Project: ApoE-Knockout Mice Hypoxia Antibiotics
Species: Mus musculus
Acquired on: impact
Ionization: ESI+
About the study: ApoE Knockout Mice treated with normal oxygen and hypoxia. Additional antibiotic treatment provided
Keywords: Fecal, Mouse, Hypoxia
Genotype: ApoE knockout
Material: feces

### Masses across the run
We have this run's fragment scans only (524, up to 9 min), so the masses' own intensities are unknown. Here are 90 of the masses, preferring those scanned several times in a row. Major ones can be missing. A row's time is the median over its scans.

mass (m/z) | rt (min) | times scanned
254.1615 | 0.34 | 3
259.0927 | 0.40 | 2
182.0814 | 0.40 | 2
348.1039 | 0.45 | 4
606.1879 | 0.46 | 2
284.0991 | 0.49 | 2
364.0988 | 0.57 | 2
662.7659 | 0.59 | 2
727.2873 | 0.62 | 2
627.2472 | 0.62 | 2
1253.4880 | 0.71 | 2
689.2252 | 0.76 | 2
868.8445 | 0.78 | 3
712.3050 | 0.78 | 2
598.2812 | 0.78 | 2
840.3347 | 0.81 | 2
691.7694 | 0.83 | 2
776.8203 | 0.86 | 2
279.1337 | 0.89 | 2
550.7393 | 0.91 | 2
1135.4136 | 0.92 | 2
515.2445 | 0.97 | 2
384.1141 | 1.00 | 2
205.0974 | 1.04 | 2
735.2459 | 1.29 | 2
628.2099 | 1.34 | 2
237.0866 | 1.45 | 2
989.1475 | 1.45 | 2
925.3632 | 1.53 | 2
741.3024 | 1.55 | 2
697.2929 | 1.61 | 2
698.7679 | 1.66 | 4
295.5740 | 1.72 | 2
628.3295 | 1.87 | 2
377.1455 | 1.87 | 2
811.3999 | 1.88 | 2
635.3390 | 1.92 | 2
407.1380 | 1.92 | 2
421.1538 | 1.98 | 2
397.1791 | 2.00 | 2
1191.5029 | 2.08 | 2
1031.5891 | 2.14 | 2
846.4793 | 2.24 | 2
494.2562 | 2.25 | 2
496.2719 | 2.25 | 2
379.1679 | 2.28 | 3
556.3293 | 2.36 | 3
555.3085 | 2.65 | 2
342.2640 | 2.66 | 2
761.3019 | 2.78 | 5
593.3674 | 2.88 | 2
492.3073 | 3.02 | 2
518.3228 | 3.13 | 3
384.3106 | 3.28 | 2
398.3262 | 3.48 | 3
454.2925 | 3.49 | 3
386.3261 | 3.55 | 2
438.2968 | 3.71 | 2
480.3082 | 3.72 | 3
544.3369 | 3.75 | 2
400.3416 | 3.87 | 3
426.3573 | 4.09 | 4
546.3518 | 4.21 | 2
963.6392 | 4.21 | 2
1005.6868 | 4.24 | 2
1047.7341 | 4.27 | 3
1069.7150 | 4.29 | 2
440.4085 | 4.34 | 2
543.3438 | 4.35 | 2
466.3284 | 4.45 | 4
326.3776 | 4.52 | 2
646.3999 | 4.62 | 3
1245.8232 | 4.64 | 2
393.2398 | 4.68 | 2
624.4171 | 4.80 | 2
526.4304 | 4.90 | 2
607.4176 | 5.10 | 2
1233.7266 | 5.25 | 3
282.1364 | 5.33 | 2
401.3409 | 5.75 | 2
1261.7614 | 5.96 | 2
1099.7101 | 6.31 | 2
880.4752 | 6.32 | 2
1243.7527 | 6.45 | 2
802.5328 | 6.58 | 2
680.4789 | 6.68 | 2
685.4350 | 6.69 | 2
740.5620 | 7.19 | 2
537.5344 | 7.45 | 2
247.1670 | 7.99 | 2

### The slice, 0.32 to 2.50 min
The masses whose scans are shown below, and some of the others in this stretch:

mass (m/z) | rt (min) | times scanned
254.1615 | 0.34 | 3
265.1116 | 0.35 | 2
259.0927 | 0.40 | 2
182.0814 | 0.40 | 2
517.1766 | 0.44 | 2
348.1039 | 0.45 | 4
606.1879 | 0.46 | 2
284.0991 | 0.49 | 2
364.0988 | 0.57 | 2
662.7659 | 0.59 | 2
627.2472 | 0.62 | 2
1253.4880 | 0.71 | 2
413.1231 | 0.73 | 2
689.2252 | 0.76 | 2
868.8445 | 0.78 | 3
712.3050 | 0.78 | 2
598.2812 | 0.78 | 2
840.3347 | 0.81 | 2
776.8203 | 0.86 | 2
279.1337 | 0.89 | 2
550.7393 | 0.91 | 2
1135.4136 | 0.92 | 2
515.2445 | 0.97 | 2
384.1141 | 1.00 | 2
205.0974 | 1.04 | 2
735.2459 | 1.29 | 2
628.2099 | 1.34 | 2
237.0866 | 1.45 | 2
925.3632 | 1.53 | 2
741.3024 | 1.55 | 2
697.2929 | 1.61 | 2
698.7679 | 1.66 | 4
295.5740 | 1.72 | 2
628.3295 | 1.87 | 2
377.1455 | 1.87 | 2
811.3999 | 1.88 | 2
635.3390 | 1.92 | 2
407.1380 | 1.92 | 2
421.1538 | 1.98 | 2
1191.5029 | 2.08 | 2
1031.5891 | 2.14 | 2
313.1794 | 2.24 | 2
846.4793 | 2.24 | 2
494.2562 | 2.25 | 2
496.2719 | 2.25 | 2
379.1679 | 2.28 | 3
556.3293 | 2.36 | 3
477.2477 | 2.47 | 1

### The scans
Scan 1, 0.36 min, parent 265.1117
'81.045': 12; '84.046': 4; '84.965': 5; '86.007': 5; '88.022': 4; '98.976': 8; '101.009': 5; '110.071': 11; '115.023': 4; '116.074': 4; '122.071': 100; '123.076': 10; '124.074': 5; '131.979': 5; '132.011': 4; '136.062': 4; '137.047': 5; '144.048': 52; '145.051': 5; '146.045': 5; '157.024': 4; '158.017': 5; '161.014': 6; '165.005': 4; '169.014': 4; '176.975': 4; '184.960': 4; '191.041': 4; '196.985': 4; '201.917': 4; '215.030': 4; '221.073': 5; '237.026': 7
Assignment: Ion formula C12H17N4OS+; adduct and structure open. Class: Diazines.
Peak assignments: 221.073 C11H13N2OS+ loss of CH4N2; 144.048 C6H10NOS+; 122.071 C6H8N3+; 110.071 C5H8N3+; 88.022 C3H6NS+; 86.007 C3H4NS+; 81.045 C4H5N2+

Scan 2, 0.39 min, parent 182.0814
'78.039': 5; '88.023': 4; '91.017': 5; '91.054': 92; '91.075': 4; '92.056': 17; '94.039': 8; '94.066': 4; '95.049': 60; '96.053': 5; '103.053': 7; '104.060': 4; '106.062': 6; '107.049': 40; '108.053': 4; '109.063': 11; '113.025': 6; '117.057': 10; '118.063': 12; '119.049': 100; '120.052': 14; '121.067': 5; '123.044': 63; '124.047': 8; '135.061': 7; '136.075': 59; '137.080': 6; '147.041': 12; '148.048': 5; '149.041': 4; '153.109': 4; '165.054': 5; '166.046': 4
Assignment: C9H11NO3, [M+H]+: Tyrosine or an isomer (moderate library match). NC(Cc1ccc(O)cc1)C(=O)O. Belongs to Carboxylic acids and derivatives.
Peak assignments: 165.054 C9H9O3+ loss of NH3; 136.075 C8H10NO+ loss of CH2O2; 123.044 C7H7O2+ loss of C2H5NO; 119.049 C8H7O+ loss of CH5NO2; 107.049 C7H7O+ loss of C2H5NO2; 103.053 C8H7+ loss of CH5NO3; 95.049 C6H7O+ loss of C3H5NO2; 91.054 C7H7+ loss of C2H5NO3

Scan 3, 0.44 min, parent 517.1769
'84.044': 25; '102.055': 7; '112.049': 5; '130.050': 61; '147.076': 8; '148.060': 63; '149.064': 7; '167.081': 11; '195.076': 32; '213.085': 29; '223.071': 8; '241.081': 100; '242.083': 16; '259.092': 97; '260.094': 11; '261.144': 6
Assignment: Ion formula C20H29N4O12+; adduct and structure open. Class: Carboxylic acids and derivatives.
Peak assignments: 261.144 C11H21N2O5+; 259.092 C10H15N2O6+; 241.081 C10H13N2O5+; 223.071 C10H11N2O4+; 213.085 C9H13N2O4+; 195.076 C9H11N2O3+; 167.081 C8H11N2O2+; 148.060 C5H10NO4+; 147.076 C5H11N2O3+; 130.050 C5H8NO3+; 112.049 C4H6N3O+; 102.055 C4H8NO2+; 84.044 C4H6NO+

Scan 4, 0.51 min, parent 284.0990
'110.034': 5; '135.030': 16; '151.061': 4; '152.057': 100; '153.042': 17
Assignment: Ion C10H14N5O5+, likely [M+H]+ of C10H13N5O5; structure open. Class: Purine nucleosides.
Chance of each structure for C10H13N5O5 [M+H]+: Guanosine, Nc1nc2c(ncn2C2OC(CO)C(O)C2O)c(=O)[nH]1 0.43; something else 0.57
Peak assignments: 152.057 C5H6N5O+; 110.034 C4H4N3O+

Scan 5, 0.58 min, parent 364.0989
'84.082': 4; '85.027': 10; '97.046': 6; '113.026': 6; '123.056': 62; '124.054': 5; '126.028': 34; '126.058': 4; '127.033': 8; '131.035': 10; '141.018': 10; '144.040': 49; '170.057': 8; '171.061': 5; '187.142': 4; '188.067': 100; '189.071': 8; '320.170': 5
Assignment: Ion C12H18N3O10+, likely [M+H]+ of C12H17N3O10; structure open. Class: Organooxygen compounds.
Chance of each structure for C12H17N3O10 [M+H]+: O=C(O)C1OC(OCCn2c([N+](=O)[O-])cnc2CO)C(O)C(O)C1O 0.48; O=C(O)C1OC(OCc2ncc([N+](=O)[O-])n2CCO)C(O)C(O)C1O (in silico) 0.08; something else 0.44
Peak assignments: 188.067 C6H10N3O4+; 171.061 C3H11N2O6+; 144.040 C4H6N3O3+; 141.018 C6H5O4+; 131.035 C5H7O4+; 126.028 C4H4N3O2+; 123.056 C6H7N2O+

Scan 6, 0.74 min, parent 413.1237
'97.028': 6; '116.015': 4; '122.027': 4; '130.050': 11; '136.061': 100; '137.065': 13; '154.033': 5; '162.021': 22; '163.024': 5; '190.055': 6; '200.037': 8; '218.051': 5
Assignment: Ion C15H21N6O6S+, likely [M+H]+ of C15H20N6O6S; structure open. Class: 5'-deoxyribonucleosides.
Chance of each structure for C15H20N6O6S [M+H]+: CC(=O)NC(CSCC1OC(n2cnc3c(N)ncnc32)C(O)C1O)C(=O)O (in silico) 0.22; something else 0.78
Peak assignments: 200.037 C8H10NO3S+; 162.021 C5H8NO3S+; 154.033 C3H8NO6+; 130.050 C5H8NO3+; 122.027 C3H8NO2S+; 116.015 C4H6NOS+; 97.028 C5H5O2+

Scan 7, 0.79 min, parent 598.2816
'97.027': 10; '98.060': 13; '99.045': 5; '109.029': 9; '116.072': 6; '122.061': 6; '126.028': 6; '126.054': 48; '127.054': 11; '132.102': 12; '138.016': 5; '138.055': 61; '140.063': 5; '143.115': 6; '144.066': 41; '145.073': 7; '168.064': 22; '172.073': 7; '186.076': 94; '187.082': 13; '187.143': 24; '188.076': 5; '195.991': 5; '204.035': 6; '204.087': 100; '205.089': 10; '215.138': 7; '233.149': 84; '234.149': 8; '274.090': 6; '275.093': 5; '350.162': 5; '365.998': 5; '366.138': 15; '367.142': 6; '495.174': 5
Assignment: Ion C24H44N3O14+, likely [M+H]+ of C24H43N3O14; structure open. Class: Organooxygen compounds.
Chance of each structure for C24H43N3O14 [M+H]+: CCC(C)C(NC(=O)C(N)C(C)OC1OC(CO)C(O)C(OC2OC(CO)C(O)C(O)C2O)C1NC(C)=O)C(=O)O (in silico) 0.08; CC(=O)NC1C(OC(C)C(N)C(=O)NC(CC(C)C)C(=O)O)OC(CO)C(O)C1OC1OC(CO)C(O)C(O)C1O (in silico) 0.04; something else 0.88
Peak assignments: 366.138 C14H24NO10+; 234.149 C14H20NO2+; 233.149 C10H21N2O4+; 215.138 C10H19N2O3+; 204.087 C8H14NO5+; 204.035 C3H10NO9+; 187.143 C9H19N2O2+; 186.076 C8H12NO4+; 168.064 C8H10NO3+; 144.066 C6H10NO3+; 138.055 C7H8NO2+; 132.102 C6H14NO2+; 127.054 C10H7+; 126.054 C6H8NO2+; 122.061 C7H8NO+; 109.029 C6H5O2+; 98.060 C5H8NO+

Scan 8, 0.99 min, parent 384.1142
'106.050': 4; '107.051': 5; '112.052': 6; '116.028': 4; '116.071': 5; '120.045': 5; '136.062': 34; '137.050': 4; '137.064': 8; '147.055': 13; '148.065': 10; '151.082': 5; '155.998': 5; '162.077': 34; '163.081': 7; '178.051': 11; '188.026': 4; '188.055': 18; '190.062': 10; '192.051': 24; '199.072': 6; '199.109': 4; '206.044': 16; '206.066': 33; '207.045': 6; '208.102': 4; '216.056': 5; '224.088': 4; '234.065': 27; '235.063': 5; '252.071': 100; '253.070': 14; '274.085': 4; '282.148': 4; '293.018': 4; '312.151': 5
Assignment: Tentative: S-N6-succinyladenosine (C14H17N5O8, [M+H]+), O=C(O)CC(Nc1ncnc2c1ncn2C1OC(CO)C(O)C1O)C(=O)O, or a close isomer. Compound class: Nucleosides, nucleotides, and analogues / Purine nucleosides.
Peak assignments: 252.071 C9H10N5O4+; 136.062 C5H6N5+

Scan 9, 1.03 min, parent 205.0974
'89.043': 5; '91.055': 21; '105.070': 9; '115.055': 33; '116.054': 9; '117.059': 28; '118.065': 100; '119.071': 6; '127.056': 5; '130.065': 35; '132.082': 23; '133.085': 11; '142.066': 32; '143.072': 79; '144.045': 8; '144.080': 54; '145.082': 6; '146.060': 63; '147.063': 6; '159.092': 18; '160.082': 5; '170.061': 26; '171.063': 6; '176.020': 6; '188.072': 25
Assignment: [M+H]+ of Tryptophan (C11H12N2O2); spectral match. O=C(O)C(N)Cc1c[nH]c2ccccc12. (Organoheterocyclic compounds / Indoles and derivatives).
Peak assignments: 170.061 C11H8NO+ loss of H2O + NH3; 159.092 C10H11N2+ tryptophan immonium; 146.060 C9H8NO+ loss of C2H5NO; 144.080 C10H10N+ loss of CH3NO2; 142.066 C10H8N+ loss of CH5NO2; 132.082 C9H10N+ (piece *Cc1c[nH]c2ccccc12); 130.065 C9H8N+ indolylmethyl (quinolinium); 118.065 C8H8N+ (piece *c1c[nH]c2ccccc12); 115.055 C9H7+ loss of C2H6N2O2; 91.055 C7H7+

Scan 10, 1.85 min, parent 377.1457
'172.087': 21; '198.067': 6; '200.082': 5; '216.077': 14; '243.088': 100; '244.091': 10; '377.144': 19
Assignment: Riboflavin, C17H20N4O6, [M+H]+, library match (level 2). SMILES Cc1cc2nc3c(=O)[nH]c(=O)nc-3n(CC(O)C(O)C(O)CO)c2cc1C. Belongs to Organoheterocyclic compounds > Pteridines and derivatives.
Peak assignments: 377.144 C17H21N4O6+ (precursor); 200.082 C11H10N3O+; 198.067 C11H8N3O+; 172.087 C10H10N3+

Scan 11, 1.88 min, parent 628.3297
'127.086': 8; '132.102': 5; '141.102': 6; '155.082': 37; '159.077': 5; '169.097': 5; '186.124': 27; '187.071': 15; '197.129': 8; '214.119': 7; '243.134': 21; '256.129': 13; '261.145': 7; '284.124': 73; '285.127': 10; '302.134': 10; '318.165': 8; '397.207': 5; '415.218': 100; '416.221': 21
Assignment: Ion C27H46N7O10+, likely [M+H]+ of C27H45N7O10; structure open.
Chance of each structure for C27H45N7O10 [M+H]+: CCC(C)C(NC(=O)C(CCC(=O)O)NC(=O)CNC(=O)C1CCCN1C(=O)C(NC(=O)C(N)CC(N)=O)C(C)C)C(=O)O (in silico) 0.08; CC(C)CC(NC(=O)C(CCC(=O)O)NC(=O)CNC(=O)C1CCCN1C(=O)C(NC(=O)C(N)CC(N)=O)C(C)C)C(=O)O (in silico) 0.03; something else 0.89
Peak assignments: 214.119 C9H16N3O3+; 197.129 C10H17N2O2+; 186.124 C8H16N3O2+; 169.097 C8H13N2O2+; 159.077 C6H11N2O3+; 155.082 C7H11N2O2+; 141.102 C7H13N2O+; 132.102 C6H14NO2+; 127.086 C6H11N2O+

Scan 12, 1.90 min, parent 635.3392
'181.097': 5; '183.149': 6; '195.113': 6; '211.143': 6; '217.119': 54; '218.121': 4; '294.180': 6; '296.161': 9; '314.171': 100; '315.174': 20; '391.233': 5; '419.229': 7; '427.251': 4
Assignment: Ion C30H47N6O9+, likely [M+H]+ of C30H46N6O9; structure open. Class: Polypeptides.
Chance of each structure for C30H46N6O9 [M+H]+: CC(C)CC(NC(=O)C1CCCN1C(=O)C1CCC(=O)N1)C(=O)N1CCCC1C(=O)N1CCCC1C(=O)NC(C(=O)O)C(C)O (in silico) 0.13; CCC(C)C(NC(=O)C1CCCN1C(=O)C1CCC(=O)N1)C(=O)N1CCCC1C(=O)N1CCCC1C(=O)NC(C(=O)O)C(C)O (in silico) 0.03; something else 0.84
Peak assignments: 314.171 C14H24N3O5+; 296.161 C14H22N3O4+; 294.180 C15H24N3O3+; 211.143 C11H19N2O2+; 195.113 C10H15N2O2+; 183.149 C10H19N2O+; 181.097 C9H13N2O2+

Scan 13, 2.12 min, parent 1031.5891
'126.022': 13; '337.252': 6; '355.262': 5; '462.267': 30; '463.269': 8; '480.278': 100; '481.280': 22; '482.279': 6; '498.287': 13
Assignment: Ion formula C52H91N2O14S2+; adduct and structure open. Class: Steroids and steroid derivatives.
Peak assignments: 355.262 C24H35O2+; 126.022 C2H8NO3S+

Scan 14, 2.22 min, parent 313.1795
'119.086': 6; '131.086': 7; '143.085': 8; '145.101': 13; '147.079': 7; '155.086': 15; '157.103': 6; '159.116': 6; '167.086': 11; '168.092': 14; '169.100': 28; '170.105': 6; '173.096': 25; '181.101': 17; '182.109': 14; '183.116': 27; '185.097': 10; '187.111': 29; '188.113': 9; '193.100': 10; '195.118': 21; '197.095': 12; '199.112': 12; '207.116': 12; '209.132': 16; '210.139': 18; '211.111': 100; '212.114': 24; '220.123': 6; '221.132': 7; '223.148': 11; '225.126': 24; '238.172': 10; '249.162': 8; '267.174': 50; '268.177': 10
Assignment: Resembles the [M+H-H2O]+ spectrum of 9-hydroxy-1,4a-dimethyl-7-propan-2-yl-2,3,4,9,10,10a-hexahydrophenanthrene-1-carboxylic acid (CC(C)c1ccc2c(c1)C(O)CC1C(C)(C(=O)O)CCCC21C, m/z 299.2006); the precursor differs by +O -H2. That gives C20H25O3+. The scaffold is a hypothesis.
Peak assignments: 267.174 C19H23O+ loss of CH2O2; 225.126 C16H17O+ loss of C4H8O2; 223.148 C17H19+ loss of C3H6O3; 221.132 C17H17+ loss of C3H8O3; 211.111 C15H15O+; 209.132 C16H17+; 199.112 C14H15O+; 197.095 C14H13O+; 195.118 C15H15+; 187.111 C13H15O+; 185.097 C13H13O+; 183.116 C14H15+; 181.101 C14H13+; 173.096 C12H13O+; 169.100 C13H13+; 167.086 C13H11+; 159.116 C12H15+; 155.086 C12H11+; 147.079 C10H11O+; 145.101 C11H13+; 143.085 C11H11+; 131.086 C10H11+

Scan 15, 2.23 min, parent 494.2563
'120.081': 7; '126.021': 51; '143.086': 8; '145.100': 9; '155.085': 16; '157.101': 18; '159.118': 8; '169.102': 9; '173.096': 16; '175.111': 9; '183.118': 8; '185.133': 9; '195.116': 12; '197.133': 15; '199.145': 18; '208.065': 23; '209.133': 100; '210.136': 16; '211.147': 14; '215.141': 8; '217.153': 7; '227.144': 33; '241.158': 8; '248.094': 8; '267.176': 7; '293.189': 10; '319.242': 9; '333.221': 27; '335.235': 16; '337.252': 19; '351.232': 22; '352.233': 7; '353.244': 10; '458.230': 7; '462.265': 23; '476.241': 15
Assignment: Level 4: C26H40NO6S+.
Peak assignments: 353.244 C24H33O2+; 337.252 C24H33O+; 335.235 C24H31O+; 293.189 C21H25O+; 248.094 C10H18NO4S+; 241.158 C17H21O+; 215.141 C15H19O+; 211.147 C16H19+; 209.133 C16H17+; 197.133 C15H17+; 195.116 C15H15+; 185.133 C14H17+; 183.118 C11H19S+; 175.111 C12H15O+; 173.096 C12H13O+; 169.102 C13H13+; 159.118 C9H19S+; 157.101 C12H13+; 155.085 C12H11+; 145.100 C11H13+; 143.086 C11H11+; 126.021 C2H8NO3S+; 120.081 C8H10N+

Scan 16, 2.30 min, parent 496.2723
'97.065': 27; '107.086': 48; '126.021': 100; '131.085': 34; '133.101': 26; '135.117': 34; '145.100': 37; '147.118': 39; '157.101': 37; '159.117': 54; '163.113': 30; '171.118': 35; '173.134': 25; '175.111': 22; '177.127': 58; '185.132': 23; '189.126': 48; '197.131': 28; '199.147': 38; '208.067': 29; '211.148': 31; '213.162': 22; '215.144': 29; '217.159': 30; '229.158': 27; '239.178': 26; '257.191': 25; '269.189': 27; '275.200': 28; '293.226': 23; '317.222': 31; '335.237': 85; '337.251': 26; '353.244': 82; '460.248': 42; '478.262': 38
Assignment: Ion C26H42NO6S+, likely [M+H]+ of C26H41NO6S; structure open. Class: Steroids and steroid derivatives.
Chance of each structure for C26H41NO6S [M+H]+: CC(CCC(=O)NCCS(=O)(=O)O)C1CCC2C3C(O)CC4=CC(=O)CCC4(C)C3CCC12C 0.16; CC(CCC(=O)NCCS(=O)(=O)O)C1CCC2C3CCC4CC(=O)CCC4(C)C3=CC(O)C12C (in silico) 0.04; something else 0.80
Peak assignments: 478.262 C26H40NO5S+ loss of H2O; 460.248 C26H38NO4S+ loss of 2 H2O; 353.244 C24H33O2+; 337.251 C24H33O+; 293.226 C22H29+; 275.200 C18H27O2+; 269.189 C19H25O+; 239.178 C18H23+; 229.158 C16H21O+; 217.159 C15H21O+; 213.162 C16H21+; 211.148 C16H19+; 199.147 C15H19+; 197.131 C15H17+; 189.126 C13H17O+; 185.132 C14H17+; 177.127 C12H17O+; 175.111 C12H15O+; 173.134 C10H21S+; 171.118 C10H19S+; 163.113 C11H15O+; 159.117 C12H15+; 157.101 C12H13+; 145.100 C11H13+; 135.117 C10H15+; 133.101 C10H13+; 131.085 C10H11+; 126.021 C2H8NO3S+; 107.086 C8H11+; 97.065 C6H9O+

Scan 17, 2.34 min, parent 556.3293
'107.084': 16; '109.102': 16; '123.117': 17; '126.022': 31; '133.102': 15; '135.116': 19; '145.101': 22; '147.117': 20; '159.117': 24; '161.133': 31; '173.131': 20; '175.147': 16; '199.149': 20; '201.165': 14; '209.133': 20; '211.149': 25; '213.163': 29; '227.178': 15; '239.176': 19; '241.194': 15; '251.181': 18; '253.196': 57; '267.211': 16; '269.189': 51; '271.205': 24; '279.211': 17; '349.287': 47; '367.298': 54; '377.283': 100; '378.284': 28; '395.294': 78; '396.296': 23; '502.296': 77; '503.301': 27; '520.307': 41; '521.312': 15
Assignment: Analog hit: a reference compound | CC(C=CC(=O)NCCS(=O)(=O)O)C1CCC2C3C(O)C(O)C4CC(O)CCC4(C)C3CCC12C | [M+H]+ | delta +42.0470 | +C3H6. So [M+H]+ of C29H49NO7S. The scaffold is a hypothesis.
Peak assignments: 520.307 C29H46NO5S+ loss of 2 H2O; 502.296 C29H44NO4S+ loss of 3 H2O; 367.298 C26H39O+; 349.287 C26H37+; 271.205 C19H27O+; 269.189 C19H25O+; 241.194 C18H25+; 227.178 C17H23+; 213.163 C16H21+; 211.149 C16H19+; 209.133 C16H17+; 201.165 C15H21+; 199.149 C15H19+; 175.147 C13H19+; 173.131 C13H17+; 161.133 C12H17+; 159.117 C12H15+; 147.117 C11H15+; 145.101 C11H13+; 133.102 C10H13+; 126.022 C2H8NO3S+

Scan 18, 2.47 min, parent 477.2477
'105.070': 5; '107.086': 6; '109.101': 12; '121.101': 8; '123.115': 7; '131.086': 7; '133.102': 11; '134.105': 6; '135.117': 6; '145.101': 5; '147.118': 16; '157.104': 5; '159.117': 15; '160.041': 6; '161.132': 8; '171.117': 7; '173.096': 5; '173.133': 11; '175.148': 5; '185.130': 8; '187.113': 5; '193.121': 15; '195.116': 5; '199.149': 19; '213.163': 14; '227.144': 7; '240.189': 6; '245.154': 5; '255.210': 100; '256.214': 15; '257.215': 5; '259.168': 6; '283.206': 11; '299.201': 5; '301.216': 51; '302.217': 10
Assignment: Ion formula C26H37O8+; adduct and structure open.
Peak assignments: 301.216 C20H29O2+; 299.201 C20H27O2+; 283.206 C20H27O+; 259.168 C17H23O2+; 255.210 C19H27+; 245.154 C16H21O2+; 227.144 C16H19O+; 213.163 C16H21+; 199.149 C15H19+; 195.116 C15H15+; 193.121 C12H17O2+; 185.130 C14H17+; 175.148 C13H19+; 173.133 C13H17+; 173.096 C12H13O+; 171.117 C13H15+; 161.132 C12H17+; 159.117 C12H15+; 145.101 C11H13+; 135.117 C10H15+; 133.102 C10H13+; 131.086 C10H11+; 123.115 C9H15+; 121.101 C9H13+; 109.101 C8H13+; 107.086 C8H11+; 105.070 C8H9+

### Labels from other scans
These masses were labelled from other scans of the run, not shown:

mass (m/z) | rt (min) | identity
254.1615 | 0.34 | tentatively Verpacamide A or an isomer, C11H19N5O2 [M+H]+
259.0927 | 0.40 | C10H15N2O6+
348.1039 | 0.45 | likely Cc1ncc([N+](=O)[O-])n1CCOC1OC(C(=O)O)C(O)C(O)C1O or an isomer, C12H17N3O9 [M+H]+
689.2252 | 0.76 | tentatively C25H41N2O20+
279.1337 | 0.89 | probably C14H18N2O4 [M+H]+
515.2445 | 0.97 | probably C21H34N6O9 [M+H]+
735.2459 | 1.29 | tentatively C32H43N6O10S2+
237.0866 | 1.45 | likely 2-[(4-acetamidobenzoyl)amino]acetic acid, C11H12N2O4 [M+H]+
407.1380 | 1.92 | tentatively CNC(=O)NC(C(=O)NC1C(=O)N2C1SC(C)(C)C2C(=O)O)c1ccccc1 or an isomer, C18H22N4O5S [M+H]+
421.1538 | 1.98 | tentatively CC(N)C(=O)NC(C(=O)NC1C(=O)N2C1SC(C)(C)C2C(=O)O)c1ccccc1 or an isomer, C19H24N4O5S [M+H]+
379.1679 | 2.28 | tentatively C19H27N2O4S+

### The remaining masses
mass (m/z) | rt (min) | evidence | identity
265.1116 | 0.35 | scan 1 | C12H17N4OS+
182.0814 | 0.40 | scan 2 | tentatively Tyrosine or an isomer, C9H11NO3 [M+H]+
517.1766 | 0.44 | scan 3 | C20H29N4O12+
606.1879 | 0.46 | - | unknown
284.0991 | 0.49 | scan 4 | probably C10H13N5O5 [M+H]+
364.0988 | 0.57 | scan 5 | probably C12H17N3O10 [M+H]+
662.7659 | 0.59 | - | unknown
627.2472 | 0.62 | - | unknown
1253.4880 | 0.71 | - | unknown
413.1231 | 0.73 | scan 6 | probably C15H20N6O6S [M+H]+
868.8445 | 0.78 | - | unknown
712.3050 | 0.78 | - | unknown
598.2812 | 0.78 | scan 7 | probably C24H43N3O14 [M+H]+
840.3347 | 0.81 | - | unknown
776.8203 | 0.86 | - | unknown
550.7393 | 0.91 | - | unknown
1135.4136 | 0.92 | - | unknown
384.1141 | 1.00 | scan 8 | tentatively S-N6-succinyladenosine or an isomer, C14H17N5O8 [M+H]+
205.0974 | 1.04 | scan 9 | putatively Tryptophan, C11H12N2O2 [M+H]+
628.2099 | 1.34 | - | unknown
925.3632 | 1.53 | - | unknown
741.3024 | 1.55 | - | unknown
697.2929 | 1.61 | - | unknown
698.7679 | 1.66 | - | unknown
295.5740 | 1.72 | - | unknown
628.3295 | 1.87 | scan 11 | probably C27H45N7O10 [M+H]+
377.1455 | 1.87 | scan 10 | putatively Riboflavin, C17H20N4O6 [M+H]+
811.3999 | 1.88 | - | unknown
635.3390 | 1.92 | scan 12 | probably C30H46N6O9 [M+H]+
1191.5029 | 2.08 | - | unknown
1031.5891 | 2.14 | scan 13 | C52H91N2O14S2+
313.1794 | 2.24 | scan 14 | C20H25O3+
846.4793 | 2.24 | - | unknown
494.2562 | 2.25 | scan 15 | C26H40NO6S+
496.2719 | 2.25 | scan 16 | probably C26H41NO6S [M+H]+
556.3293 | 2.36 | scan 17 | probably C29H49NO7S [M+H]+
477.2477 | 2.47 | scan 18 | C26H37O8+